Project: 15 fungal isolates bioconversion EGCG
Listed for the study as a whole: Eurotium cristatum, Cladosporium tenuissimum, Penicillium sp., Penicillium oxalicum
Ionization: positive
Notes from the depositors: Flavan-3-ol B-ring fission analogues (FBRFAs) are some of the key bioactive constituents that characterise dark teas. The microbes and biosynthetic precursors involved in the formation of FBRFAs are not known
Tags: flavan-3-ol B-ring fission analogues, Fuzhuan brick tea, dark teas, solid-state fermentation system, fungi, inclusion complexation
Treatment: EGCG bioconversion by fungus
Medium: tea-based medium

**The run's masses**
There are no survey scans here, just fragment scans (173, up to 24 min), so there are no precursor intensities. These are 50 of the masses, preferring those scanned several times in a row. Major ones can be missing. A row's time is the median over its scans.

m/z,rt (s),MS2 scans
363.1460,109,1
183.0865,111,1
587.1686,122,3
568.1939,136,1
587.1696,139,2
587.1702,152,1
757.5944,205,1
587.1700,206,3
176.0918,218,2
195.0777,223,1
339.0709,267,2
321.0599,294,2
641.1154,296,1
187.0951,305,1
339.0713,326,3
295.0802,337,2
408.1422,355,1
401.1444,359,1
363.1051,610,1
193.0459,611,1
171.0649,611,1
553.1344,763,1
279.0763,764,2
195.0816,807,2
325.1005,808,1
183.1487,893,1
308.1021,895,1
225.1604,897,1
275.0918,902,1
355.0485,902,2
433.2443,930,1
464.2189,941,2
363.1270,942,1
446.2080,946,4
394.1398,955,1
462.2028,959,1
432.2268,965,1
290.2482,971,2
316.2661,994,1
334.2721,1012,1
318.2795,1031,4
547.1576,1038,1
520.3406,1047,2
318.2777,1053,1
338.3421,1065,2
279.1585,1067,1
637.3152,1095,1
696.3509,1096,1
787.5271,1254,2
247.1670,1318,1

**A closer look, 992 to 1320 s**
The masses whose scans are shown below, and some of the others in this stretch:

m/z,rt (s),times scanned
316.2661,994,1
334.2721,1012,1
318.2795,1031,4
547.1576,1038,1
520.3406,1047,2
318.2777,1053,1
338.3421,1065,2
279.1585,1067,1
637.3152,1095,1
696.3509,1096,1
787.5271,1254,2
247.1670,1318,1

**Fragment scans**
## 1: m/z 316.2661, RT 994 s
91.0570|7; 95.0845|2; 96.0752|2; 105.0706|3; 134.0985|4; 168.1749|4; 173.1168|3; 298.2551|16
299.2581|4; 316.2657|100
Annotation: Mass differences fit H2O to 298.2551. By mass alone: 168.1749 C11H22N+, 105.0706 C8H9+. Tentative formulas, best first: C18H38NOS+ 0.14.

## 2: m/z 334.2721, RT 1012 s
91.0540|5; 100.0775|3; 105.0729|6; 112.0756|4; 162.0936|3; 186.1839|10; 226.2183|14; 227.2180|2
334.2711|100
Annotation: Composition C21H36NO2+; not identified further. (p = 1.00).
Peaks: 91.0540: C7H7+; 100.0775: C5H10NO+; 112.0756: C6H10NO+; 186.1839: C11H24NO+; 226.2183: C14H28NO+; 334.2711: C21H36NO2+ precursor

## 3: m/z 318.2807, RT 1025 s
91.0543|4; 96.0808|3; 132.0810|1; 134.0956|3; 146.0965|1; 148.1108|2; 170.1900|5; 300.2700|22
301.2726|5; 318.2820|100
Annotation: Neutral formula C21H35NO ([M+H]+); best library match Preussin, SMILES CCCCCCCCCC1CC(O)C(Cc2ccccc2)N1C. Class: Organic nitrogen compounds > Organonitrogen compounds.
Peaks: 91.0543: C7H7+ benzyl/tropylium; 96.0808: C6H10N+; 132.0810: C9H10N+; 134.0956: C9H12N+; 146.0965: C10H12N+; 148.1108: C10H14N+; 170.1900: C11H24N+; 300.2700: C21H34N+ (H2O lost); 318.2820: C21H36NO+ precursor

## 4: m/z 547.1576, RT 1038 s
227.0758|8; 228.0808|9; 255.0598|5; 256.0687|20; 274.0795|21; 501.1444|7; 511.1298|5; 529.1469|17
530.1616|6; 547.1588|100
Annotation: Composition C30H27O10+; not identified further. (p = 0.99).
Peaks: 227.0758: C7H15O8+; 529.1469: C30H25O9+ (H2O lost); 547.1588: C30H27O10+ precursor

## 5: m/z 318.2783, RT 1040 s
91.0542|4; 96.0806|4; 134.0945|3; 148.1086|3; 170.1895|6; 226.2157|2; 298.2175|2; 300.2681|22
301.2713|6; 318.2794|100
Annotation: Mass differences fit H2O to 300.2681. Tentative formulas, best first: C21H36NO+ 0.93. If right, neutral C21H35NO, [M+H]+. Assuming C21H36NO+: peaks explained: 300.2681 C21H34N+, 226.2157 C14H28NO+, 170.1895 C11H24N+, 96.0806 C6H10N+, 91.0542 C7H7+.

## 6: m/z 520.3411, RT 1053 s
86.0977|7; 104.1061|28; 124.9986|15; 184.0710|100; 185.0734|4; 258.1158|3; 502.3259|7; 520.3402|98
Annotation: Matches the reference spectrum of LPC 18:2: C26H50NO7P, ion [M+H]+. Double-bond position and branching are not determined.
Peaks: 86.0977: C5H12N+; 104.1061: C5H14NO+; 124.9986: C2H6O4P+; 502.3259: C26H49NO6P+ (H2O lost); 520.3402: C26H51NO7P+ precursor

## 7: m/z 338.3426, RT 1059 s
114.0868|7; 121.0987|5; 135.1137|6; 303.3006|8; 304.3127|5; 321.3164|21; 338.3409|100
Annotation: Composition C22H44NO+; not identified further.

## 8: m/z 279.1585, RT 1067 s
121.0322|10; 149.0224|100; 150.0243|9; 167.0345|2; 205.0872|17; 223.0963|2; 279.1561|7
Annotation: Likely formula C16H22O4 ([M+H]+, ion C16H23O4+). (p = 1.00).
Peaks: 149.0224: C8H5O3+; 205.0872: C12H13O3+ (C4H10O lost)
Ranked candidates for C16H22O4 [M+H]+: Dibutyl phthalate, CCCCOC(=O)c1ccccc1C(=O)OCCCC (0.12); not listed (0.88)

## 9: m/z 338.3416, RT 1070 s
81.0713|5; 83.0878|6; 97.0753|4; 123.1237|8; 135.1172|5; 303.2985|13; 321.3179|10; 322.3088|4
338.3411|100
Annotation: Composition C22H44NO+; not identified further.

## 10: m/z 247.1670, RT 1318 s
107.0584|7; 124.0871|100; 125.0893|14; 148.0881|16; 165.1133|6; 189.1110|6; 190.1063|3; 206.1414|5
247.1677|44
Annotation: Tentative composition C12H19N6+. (p = 0.74).
Peaks: 124.0871: C6H10N3+; 148.0881: C8H10N3+ (C4H9N3 lost); 165.1133: C8H13N4+ (C4H6N2 lost); 206.1414: C10H16N5+ (C2H3N lost); 247.1677: C12H19N6+ precursor

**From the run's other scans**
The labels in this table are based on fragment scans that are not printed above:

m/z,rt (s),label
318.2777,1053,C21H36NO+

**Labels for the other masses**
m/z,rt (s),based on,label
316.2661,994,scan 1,no label
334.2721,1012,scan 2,C21H36NO2+
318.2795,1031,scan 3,"putatively Preussin, C21H35NO [M+H]+"
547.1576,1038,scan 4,C30H27O10+
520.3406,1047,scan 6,"putatively LPC 18:2, C26H50NO7P [M+H]+"
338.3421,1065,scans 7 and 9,probably C22H44NO+
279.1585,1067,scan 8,probably C16H22O4 [M+H]+
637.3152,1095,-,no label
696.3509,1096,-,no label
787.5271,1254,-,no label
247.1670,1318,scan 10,tentatively C12H19N6+